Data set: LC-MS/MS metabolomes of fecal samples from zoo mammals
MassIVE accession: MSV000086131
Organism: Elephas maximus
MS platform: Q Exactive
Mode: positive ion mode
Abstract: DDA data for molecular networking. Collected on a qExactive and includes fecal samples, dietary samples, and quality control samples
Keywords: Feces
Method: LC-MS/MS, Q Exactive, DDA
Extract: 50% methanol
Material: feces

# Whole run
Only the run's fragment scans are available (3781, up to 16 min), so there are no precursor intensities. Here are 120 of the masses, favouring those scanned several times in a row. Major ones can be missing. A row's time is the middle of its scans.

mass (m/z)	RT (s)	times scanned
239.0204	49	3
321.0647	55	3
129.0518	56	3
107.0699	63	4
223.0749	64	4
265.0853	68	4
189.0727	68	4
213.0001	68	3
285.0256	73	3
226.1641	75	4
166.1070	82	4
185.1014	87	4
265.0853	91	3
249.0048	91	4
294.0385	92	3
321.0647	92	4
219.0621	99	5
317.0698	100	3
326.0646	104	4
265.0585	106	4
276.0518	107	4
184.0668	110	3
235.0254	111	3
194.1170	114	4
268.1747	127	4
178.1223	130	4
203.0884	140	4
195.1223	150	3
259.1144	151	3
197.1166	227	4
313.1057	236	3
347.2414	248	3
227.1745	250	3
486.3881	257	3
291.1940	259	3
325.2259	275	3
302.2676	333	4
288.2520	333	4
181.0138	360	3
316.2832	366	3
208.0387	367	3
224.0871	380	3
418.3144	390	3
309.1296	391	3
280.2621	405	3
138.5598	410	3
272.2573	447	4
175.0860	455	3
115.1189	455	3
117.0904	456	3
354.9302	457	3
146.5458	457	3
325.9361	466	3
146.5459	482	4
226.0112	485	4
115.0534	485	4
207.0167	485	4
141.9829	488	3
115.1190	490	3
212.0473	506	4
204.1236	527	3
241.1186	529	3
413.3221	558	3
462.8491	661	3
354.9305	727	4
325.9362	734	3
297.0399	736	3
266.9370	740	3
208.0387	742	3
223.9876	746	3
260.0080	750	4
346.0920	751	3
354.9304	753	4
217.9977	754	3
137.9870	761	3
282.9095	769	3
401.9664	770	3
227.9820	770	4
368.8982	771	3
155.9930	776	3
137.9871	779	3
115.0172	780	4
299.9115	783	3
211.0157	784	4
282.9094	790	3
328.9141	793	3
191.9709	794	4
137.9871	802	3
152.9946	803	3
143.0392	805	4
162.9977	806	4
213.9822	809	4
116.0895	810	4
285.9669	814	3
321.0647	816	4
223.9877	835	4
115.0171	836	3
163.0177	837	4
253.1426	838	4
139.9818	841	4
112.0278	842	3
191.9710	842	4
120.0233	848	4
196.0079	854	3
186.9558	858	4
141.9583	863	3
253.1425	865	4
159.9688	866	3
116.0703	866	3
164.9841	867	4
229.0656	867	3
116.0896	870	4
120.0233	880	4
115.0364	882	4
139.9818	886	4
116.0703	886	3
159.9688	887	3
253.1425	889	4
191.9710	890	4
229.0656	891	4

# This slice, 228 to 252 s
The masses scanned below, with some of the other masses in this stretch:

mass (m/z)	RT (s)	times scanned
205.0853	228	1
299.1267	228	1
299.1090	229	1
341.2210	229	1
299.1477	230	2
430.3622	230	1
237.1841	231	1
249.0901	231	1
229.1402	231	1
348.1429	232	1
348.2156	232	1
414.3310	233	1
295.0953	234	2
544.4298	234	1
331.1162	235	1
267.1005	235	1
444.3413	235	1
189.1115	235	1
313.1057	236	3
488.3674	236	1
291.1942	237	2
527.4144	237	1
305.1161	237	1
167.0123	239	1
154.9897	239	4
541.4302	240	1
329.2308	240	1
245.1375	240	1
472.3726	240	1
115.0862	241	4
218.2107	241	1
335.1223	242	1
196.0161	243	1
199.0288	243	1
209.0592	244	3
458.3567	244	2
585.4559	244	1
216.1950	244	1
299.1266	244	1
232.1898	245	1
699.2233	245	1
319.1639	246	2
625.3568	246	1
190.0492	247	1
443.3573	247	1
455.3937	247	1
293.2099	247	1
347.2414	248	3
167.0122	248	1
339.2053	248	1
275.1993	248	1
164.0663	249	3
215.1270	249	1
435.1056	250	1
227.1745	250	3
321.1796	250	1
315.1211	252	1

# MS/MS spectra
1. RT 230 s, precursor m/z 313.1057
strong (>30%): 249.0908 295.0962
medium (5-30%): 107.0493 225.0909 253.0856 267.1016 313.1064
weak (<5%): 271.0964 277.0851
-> The ion is C18H17O5+.
Annotated peaks: m/z 313.1064 precursor; m/z 295.0962 C18H15O4+ loss of H2O; m/z 267.1016 C17H15O3+ loss of CH2O2; m/z 253.0856 C16H13O3+ loss of C2H4O2; m/z 249.0908 C17H13O2+ loss of CH2O2 + H2O; m/z 225.0909 C15H13O2+ loss of C3H4O3; m/z 107.0493 C7H7O+

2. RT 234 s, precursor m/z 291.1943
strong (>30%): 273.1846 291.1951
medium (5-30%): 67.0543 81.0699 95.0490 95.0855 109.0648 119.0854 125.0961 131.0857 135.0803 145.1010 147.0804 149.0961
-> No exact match. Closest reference: FA 18:2;O3 ([M+H-2H2O]+ 293.2111), shifted by -2.0157 (-H2). That gives C18H27O3+. The link is tentative.
Annotated peaks: m/z 291.1951 precursor; m/z 273.1846 C18H25O2+ loss of H2O; m/z 149.0961 C10H13O+ loss of C8H14O2; m/z 147.0804 C10H11O+ loss of C8H16O2; m/z 145.1010 C11H13+ loss of C7H14O3; m/z 135.0803 C9H11O+ loss of C9H16O2; m/z 131.0857 C10H11+ loss of C8H16O3; m/z 125.0961 C8H13O+ loss of C10H14O2; m/z 119.0854 C9H11+ loss of C9H16O3; m/z 109.0648 C7H9O+ loss of C11H18O2; m/z 95.0855 C7H11+ loss of C11H16O3; m/z 95.0490 C6H7O+ loss of C12H20O2; m/z 81.0699 C6H9+; m/z 67.0543 C5H7+

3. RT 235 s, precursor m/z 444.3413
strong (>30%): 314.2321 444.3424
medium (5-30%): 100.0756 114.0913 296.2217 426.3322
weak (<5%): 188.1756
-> C23H46N3O5+ fits the precursor's mass; [M+H]+ of C23H45N3O5. Structure not assigned.
Annotated peaks: m/z 444.3424 precursor; m/z 426.3322 C23H44N3O4+ loss of H2O; m/z 314.2321 C17H32NO4+ loss of C6H14N2O; m/z 296.2217 C17H30NO3+ loss of C6H16N2O2; m/z 114.0913 C6H12NO+; m/z 100.0756 C5H10NO+

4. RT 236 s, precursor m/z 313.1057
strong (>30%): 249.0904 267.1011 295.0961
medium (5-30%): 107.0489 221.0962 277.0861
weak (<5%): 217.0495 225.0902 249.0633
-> The ion is C18H17O5+.
Annotated peaks: m/z 295.0961 C18H15O4+ loss of H2O; m/z 277.0861 C18H13O3+ loss of 2 H2O; m/z 267.1011 C17H15O3+ loss of CH2O2; m/z 249.0904 C17H13O2+ loss of CH2O2 + H2O; m/z 221.0962 C16H13O+ loss of C2H4O4; m/z 217.0495 C12H9O4+ loss of C6H8O; m/z 107.0489 C7H7O+

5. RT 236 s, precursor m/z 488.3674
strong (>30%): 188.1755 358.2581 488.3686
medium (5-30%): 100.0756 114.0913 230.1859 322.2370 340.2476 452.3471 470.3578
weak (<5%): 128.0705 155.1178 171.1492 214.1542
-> Likely formula C25H49N3O6 ([M+H]+, ion C25H50N3O6+).
Annotated peaks: m/z 488.3686 precursor; m/z 470.3578 C25H48N3O5+ loss of H2O; m/z 452.3471 C25H46N3O4+ loss of 2 H2O; m/z 358.2581 C19H36NO5+ loss of C6H14N2O; m/z 340.2476 C19H34NO4+ loss of C6H16N2O2; m/z 230.1859 C11H24N3O2+; m/z 188.1755 C9H22N3O+; m/z 171.1492 C9H19N2O+; m/z 155.1178 C8H15N2O+; m/z 114.0913 C6H12NO+; m/z 100.0756 C5H10NO+

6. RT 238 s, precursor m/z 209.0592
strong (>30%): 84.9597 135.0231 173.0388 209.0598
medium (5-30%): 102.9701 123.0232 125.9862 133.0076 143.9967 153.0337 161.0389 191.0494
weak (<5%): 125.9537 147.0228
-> The ion is C14H9O2+. Possibly formed in the source.

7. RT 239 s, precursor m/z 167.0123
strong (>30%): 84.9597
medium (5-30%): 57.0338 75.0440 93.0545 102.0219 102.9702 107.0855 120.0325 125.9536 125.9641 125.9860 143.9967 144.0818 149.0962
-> Likely calcium adduct ion: CaC5H7N2O2+.

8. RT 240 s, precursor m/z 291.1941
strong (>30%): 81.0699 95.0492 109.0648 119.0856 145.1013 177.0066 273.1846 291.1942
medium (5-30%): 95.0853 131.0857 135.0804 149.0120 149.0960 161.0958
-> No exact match. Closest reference: FA 18:2;O3 ([M+H-2H2O]+ 293.2111), shifted by -2.0157 (-H2). Ion formula C18H27O3+. The scaffold is a hypothesis.
Annotated peaks: m/z 291.1942 precursor; m/z 273.1846 C18H25O2+ loss of H2O; m/z 161.0958 C11H13O+ loss of C7H14O2; m/z 149.0960 C10H13O+ loss of C8H14O2; m/z 145.1013 C11H13+ loss of C7H14O3; m/z 135.0804 C9H11O+ loss of C9H16O2; m/z 131.0857 C10H11+ loss of C8H16O3; m/z 119.0856 C9H11+ loss of C9H16O3; m/z 109.0648 C7H9O+ loss of C11H18O2; m/z 95.0853 C7H11+ loss of C11H16O3; m/z 95.0492 C6H7O+ loss of C12H20O2; m/z 81.0699 C6H9+

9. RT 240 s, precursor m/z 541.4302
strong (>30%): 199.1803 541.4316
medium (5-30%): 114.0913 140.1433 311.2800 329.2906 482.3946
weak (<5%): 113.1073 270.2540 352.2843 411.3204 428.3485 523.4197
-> Likely formula C29H56N4O5 ([M+H]+, ion C29H57N4O5+).
Annotated peaks: m/z 541.4316 precursor; m/z 523.4197 C29H55N4O4+ loss of H2O; m/z 482.3946 C27H52N3O4+ loss of C2H5NO; m/z 428.3485 C23H46N3O4+ loss of C6H11NO; m/z 352.2843 C21H38NO3+ loss of C8H19N3O2; m/z 329.2906 C17H37N4O2+; m/z 311.2800 C17H35N4O+; m/z 199.1803 C11H23N2O+; m/z 140.1433 C9H18N+; m/z 114.0913 C6H12NO+; m/z 113.1073 C6H13N2+

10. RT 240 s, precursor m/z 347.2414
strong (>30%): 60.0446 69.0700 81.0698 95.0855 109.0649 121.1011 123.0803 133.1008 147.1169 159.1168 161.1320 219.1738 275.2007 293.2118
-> Likely formula C18H34O6 ([M+H]+, ion C18H35O6+). Class: Fatty Acyls.
Annotated peaks: m/z 293.2118 C18H29O3+ loss of 3 H2O; m/z 275.2007 C18H27O2+; m/z 219.1738 C15H23O+; m/z 161.1320 C12H17+; m/z 159.1168 C12H15+; m/z 147.1169 C11H15+; m/z 133.1008 C10H13+; m/z 123.0803 C8H11O+; m/z 121.1011 C9H13+; m/z 109.0649 C7H9O+; m/z 95.0855 C7H11+; m/z 81.0698 C6H9+; m/z 69.0700 C5H9+

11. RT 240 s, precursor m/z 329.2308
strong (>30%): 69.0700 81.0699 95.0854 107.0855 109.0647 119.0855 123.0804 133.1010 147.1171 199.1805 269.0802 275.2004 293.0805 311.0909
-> Likely formula C18H32O5 ([M+H]+, ion C18H33O5+).
Annotated peaks: m/z 275.2004 C18H27O2+ loss of 3 H2O; m/z 147.1171 C11H15+; m/z 133.1010 C10H13+; m/z 123.0804 C8H11O+; m/z 119.0855 C9H11+; m/z 109.0647 C7H9O+; m/z 107.0855 C8H11+; m/z 95.0854 C7H11+; m/z 81.0699 C6H9+; m/z 69.0700 C5H9+

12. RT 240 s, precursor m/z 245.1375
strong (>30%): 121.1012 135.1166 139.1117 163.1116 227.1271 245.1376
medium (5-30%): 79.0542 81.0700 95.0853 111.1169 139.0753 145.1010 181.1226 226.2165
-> Likely formula C12H20O5 ([M+H]+, ion C12H21O5+).
Ranked candidates for C12H20O5 [M+H]+: Pandangolide 1a, CC1CCCCCC(O)C(=O)C(O)CC(=O)O1, p=0.09; 6-[5-(carboxymethyl)oxolan-2-yl]hexanoic acid, O=C(O)CCCCCC1CCC(CC(=O)O)O1, p=0.05; O=C(O)CCCCCCCC1OC(=O)CC1O, p=0.03; other, p=0.83
Annotated peaks: m/z 245.1376 precursor; m/z 227.1271 C12H19O4+ loss of H2O; m/z 181.1226 C11H17O2+ loss of CH2O2 + H2O; m/z 163.1116 C11H15O+; m/z 145.1010 C11H13+; m/z 139.1117 C9H15O+ loss of C3H6O4; m/z 139.0753 C8H11O2+ loss of C4H10O3; m/z 135.1166 C10H15+ loss of C2H6O5; m/z 121.1012 C9H13+ loss of C3H8O5; m/z 111.1169 C8H15+ loss of C4H6O5; m/z 95.0853 C7H11+ loss of C5H10O5; m/z 81.0700 C6H9+ loss of C6H12O5; m/z 79.0542 C6H7+ loss of C6H14O5

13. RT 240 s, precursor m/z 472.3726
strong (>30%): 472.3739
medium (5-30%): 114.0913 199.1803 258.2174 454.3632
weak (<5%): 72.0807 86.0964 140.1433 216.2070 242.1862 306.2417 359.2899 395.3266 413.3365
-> Likely formula C25H49N3O5 ([M+H]+, ion C25H50N3O5+).
Annotated peaks: m/z 472.3739 precursor; m/z 454.3632 C25H48N3O4+ loss of H2O; m/z 413.3365 C23H45N2O4+ loss of C2H5NO; m/z 395.3266 C23H43N2O3+ loss of C2H7NO2; m/z 359.2899 C19H39N2O4+ loss of C6H11NO; m/z 258.2174 C13H28N3O2+; m/z 242.1862 C12H24N3O2+; m/z 216.2070 C11H26N3O+; m/z 199.1803 C11H23N2O+; m/z 140.1433 C9H18N+; m/z 114.0913 C6H12NO+; m/z 86.0964 C5H12N+; m/z 72.0807 C4H10N+

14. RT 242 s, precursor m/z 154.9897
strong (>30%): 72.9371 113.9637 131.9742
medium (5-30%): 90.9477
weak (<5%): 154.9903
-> Likely inorganic or metal-containing ion.

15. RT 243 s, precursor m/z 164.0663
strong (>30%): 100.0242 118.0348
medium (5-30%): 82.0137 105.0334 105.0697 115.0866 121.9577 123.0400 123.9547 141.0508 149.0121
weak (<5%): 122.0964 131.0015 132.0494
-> Small ions: 105.0697 C8H9+. No formula scored well. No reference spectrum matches.

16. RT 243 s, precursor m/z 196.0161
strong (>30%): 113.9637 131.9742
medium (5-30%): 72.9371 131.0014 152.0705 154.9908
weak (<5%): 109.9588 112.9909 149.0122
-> Likely iron adduct ion: FeC6H10N3O+.

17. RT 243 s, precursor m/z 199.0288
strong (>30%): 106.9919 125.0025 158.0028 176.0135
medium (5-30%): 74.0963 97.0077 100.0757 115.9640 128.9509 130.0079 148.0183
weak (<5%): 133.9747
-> No formula scored well. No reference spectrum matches.

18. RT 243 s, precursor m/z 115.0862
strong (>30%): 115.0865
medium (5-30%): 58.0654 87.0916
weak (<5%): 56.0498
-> [M+H]+ of C5H10N2O; best candidate, uncertain: 1,3-Dimethyl-2-imidazolidinone, CN1CCN(C)C1=O.
Ranked candidates for C5H10N2O [M+H]+: 1,3-Dimethyl-2-imidazolidinone, CN1CCN(C)C1=O, p=0.68; 1-methylpiperazin-2-one, CN1CCNCC1=O, p=0.07; other, p=0.25
Annotated peaks: m/z 115.0865 precursor; m/z 87.0916 C4H11N2+ loss of CO; m/z 58.0654 C3H8N+ loss of C2H3NO; m/z 56.0498 C3H6N+ loss of C2H5NO

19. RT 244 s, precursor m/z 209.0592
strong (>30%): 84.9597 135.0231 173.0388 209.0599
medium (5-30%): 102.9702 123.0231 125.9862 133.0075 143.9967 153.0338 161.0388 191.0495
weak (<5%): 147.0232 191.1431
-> Ion formula probably C14H9O2+. Possibly formed in the source.

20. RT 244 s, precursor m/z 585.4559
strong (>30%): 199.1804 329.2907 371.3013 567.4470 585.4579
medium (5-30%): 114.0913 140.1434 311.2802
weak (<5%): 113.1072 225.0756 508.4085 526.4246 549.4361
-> Ion formula probably C31H61N4O6+.
Annotated peaks: m/z 585.4579 precursor; m/z 567.4470 C31H59N4O5+ loss of H2O; m/z 549.4361 C31H57N4O4+ loss of 2 H2O; m/z 371.3013 C19H39N4O3+; m/z 329.2907 C17H37N4O2+; m/z 311.2802 C17H35N4O+; m/z 225.0756 C11H13O5+; m/z 199.1804 C11H23N2O+; m/z 140.1434 C9H18N+; m/z 114.0913 C6H12NO+; m/z 113.1072 C6H13N2+

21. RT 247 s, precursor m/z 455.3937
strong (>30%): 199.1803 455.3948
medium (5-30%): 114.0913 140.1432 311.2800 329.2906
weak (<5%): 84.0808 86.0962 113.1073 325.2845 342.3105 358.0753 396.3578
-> Ion formula probably C25H51N4O3+.
Annotated peaks: m/z 455.3948 precursor; m/z 396.3578 C23H46N3O2+ loss of C2H5NO; m/z 342.3105 C19H40N3O2+ loss of C6H11NO; m/z 329.2906 C17H37N4O2+ loss of C8H14O; m/z 325.2845 C19H37N2O2+ loss of C6H14N2O; m/z 311.2800 C17H35N4O+ loss of C8H16O2; m/z 199.1803 C11H23N2O+; m/z 140.1432 C9H18N+; m/z 114.0913 C6H12NO+; m/z 113.1073 C6H13N2+

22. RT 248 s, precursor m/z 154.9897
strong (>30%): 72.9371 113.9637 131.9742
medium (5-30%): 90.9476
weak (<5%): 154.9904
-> Likely inorganic or metal-containing ion.

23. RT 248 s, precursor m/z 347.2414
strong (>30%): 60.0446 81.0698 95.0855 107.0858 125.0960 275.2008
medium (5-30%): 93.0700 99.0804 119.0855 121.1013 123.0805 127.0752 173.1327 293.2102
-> Ion formula probably C18H35O6+.
Annotated peaks: m/z 293.2102 C18H29O3+ loss of 3 H2O; m/z 275.2008 C18H27O2+; m/z 173.1327 C13H17+; m/z 127.0752 C7H11O2+; m/z 125.0960 C8H13O+; m/z 123.0805 C8H11O+; m/z 121.1013 C9H13+; m/z 119.0855 C9H11+; m/z 107.0858 C8H11+; m/z 99.0804 C6H11O+; m/z 95.0855 C7H11+; m/z 93.0700 C7H9+; m/z 81.0698 C6H9+

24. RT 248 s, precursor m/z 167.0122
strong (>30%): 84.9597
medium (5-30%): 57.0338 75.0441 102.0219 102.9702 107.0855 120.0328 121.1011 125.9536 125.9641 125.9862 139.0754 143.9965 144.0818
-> Likely calcium adduct ion: CaC5H7N2O2+.

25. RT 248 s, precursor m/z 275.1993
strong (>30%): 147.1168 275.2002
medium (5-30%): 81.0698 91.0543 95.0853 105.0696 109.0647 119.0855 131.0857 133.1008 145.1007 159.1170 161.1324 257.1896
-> The ion is C18H27O2+. Class: Fatty Acyls.
Annotated peaks: m/z 275.2002 precursor; m/z 257.1896 C18H25O+ loss of H2O; m/z 161.1324 C12H17+ loss of C6H10O2; m/z 159.1170 C12H15+ loss of C6H12O2; m/z 147.1168 C11H15+ loss of C7H12O2; m/z 145.1007 C11H13+ loss of C7H14O2; m/z 133.1008 C10H13+ loss of C8H14O2; m/z 131.0857 C10H11+ loss of C8H16O2; m/z 119.0855 C9H11+ loss of C9H16O2; m/z 109.0647 C7H9O+ loss of C11H18O; m/z 105.0696 C8H9+ loss of C10H18O2; m/z 95.0853 C7H11+ loss of C11H16O2; m/z 91.0543 C7H7+ loss of C11H20O2; m/z 81.0698 C6H9+ loss of C12H18O2

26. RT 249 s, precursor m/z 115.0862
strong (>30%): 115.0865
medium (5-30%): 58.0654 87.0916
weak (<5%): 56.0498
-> [M+H]+ of C5H10N2O; best candidate, uncertain: 1,3-Dimethyl-2-imidazolidinone, CN1CCN(C)C1=O.
Ranked candidates for C5H10N2O [M+H]+: 1,3-Dimethyl-2-imidazolidinone, CN1CCN(C)C1=O, p=0.68; 1-methylpiperazin-2-one, CN1CCNCC1=O, p=0.07; other, p=0.25
Annotated peaks: m/z 115.0865 precursor; m/z 87.0916 C4H11N2+ loss of CO; m/z 58.0654 C3H8N+ loss of C2H3NO; m/z 56.0498 C3H6N+ loss of C2H5NO

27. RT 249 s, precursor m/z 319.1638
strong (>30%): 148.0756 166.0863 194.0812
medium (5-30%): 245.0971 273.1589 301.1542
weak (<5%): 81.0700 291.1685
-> Likely formula C17H22N2O4 ([M+H]+, ion C17H23N2O4+).
Annotated peaks: m/z 301.1542 C17H21N2O3+ loss of H2O; m/z 273.1589 C16H21N2O2+ loss of CH2O2; m/z 194.0812 C10H12NO3+ loss of C7H11NO; m/z 166.0863 C9H12NO2+ loss of C8H11NO2; m/z 148.0756 C9H10NO+ loss of C8H13NO3; m/z 81.0700 C6H9+

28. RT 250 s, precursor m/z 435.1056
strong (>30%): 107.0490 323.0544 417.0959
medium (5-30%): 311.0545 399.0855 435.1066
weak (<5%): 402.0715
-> The ion is C24H19O8+.
Annotated peaks: m/z 435.1066 precursor; m/z 417.0959 C24H17O7+ loss of H2O; m/z 399.0855 C24H15O6+ loss of 2 H2O; m/z 323.0544 C18H11O6+ loss of C6H8O2; m/z 311.0545 C17H11O6+ loss of C7H8O2; m/z 107.0490 C7H7O+

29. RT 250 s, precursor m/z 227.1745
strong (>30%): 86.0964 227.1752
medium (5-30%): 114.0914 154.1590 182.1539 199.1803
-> [M+H]+ of C12H22N2O2; a weak lead is Cyclo(L-leucyl-leucyl), CC(C)CC1NC(=O)C(CC(C)C)NC1=O or something close to it. Class: Carboxylic acids and derivatives.
Annotated peaks: m/z 227.1752 precursor; m/z 199.1803 C11H23N2O+ loss of CO; m/z 182.1539 C11H20NO+ loss of CH3NO; m/z 154.1590 C10H20N+ loss of C2H3NO2; m/z 114.0914 C6H12NO+ loss of C6H11NO; m/z 86.0964 C5H12N+ loss of C7H11NO2

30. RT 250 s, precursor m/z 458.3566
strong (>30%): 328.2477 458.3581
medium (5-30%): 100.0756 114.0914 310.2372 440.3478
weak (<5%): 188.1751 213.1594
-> Ion C24H48N3O5+; neutral C24H47N3O5, RDBE 3; structure open.
Annotated peaks: m/z 458.3581 precursor; m/z 440.3478 C24H46N3O4+ loss of H2O; m/z 328.2477 C18H34NO4+ loss of C6H14N2O; m/z 310.2372 C18H32NO3+ loss of C6H16N2O2; m/z 114.0914 C6H12NO+; m/z 100.0756 C5H10NO+

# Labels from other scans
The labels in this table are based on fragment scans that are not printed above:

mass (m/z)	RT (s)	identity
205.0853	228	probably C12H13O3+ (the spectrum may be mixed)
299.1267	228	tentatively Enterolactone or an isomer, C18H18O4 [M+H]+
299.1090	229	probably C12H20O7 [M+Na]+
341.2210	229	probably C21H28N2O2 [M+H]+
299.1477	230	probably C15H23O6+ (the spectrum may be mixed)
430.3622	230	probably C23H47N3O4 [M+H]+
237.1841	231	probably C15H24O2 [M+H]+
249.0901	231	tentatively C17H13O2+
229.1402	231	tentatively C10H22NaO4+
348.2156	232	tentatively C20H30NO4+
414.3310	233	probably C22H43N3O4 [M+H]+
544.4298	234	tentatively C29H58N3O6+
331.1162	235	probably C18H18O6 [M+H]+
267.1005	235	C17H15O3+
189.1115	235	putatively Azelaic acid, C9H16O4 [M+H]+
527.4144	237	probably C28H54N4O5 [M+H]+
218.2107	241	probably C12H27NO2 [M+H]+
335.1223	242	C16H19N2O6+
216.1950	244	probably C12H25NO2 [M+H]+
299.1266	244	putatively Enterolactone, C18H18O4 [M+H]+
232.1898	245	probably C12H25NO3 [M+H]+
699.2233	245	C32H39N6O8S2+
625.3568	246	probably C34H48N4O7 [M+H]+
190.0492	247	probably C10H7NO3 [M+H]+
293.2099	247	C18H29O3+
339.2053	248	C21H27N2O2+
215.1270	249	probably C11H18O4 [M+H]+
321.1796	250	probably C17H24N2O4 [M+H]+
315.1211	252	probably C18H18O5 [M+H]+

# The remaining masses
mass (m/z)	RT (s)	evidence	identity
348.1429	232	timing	probably [M+NH4]+ of the molecule that gives 331.1162 (C18H18O6)
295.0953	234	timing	probably [M+H-2H2O]+ of the molecule that gives 331.1162 (C18H18O6)
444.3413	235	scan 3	probably C23H45N3O5 [M+H]+
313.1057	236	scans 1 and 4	C18H17O5+
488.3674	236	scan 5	probably C25H49N3O6 [M+H]+
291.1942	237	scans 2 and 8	C18H27O3+
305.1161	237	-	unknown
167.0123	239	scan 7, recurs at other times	probably a calcium adduct ion (perhaps background, or a peak's tail)
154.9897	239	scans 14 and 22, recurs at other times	probably an inorganic or metal-containing ion (perhaps background, or a peak's tail)
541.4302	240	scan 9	probably C29H56N4O5 [M+H]+
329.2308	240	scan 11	probably C18H32O5 [M+H]+
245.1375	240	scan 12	probably C12H20O5 [M+H]+
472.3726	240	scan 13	probably C25H49N3O5 [M+H]+
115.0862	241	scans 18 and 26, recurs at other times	tentatively 1,3-Dimethyl-2-imidazolidinone, C5H10N2O [M+H]+ (perhaps background, or a peak's tail)
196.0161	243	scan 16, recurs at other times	probably an iron adduct ion (perhaps background, or a peak's tail)
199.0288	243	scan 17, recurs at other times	unknown (perhaps background, or a peak's tail)
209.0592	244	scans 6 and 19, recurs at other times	probably C14H9O2+ (perhaps background, or a peak's tail)
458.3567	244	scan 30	C24H48N3O5+
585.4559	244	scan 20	tentatively C31H61N4O6+
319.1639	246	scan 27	probably C17H22N2O4 [M+H]+
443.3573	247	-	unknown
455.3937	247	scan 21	tentatively C25H51N4O3+
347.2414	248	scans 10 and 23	probably C18H34O6 [M+H]+
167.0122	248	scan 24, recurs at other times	probably a calcium adduct ion (perhaps background, or a peak's tail)
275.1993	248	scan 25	C18H27O2+
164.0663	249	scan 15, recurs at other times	unknown (perhaps background, or a peak's tail)
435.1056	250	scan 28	C24H19O8+
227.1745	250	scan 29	tentatively Cyclo(L-leucyl-leucyl) or an isomer, C12H22N2O2 [M+H]+

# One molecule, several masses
- At 235 s, 3 masses probably come from one molecule, C18H18O6: 331.1162 [M+H]+, 348.1429 [M+NH4]+ and 295.0953 [M+H-2H2O]+.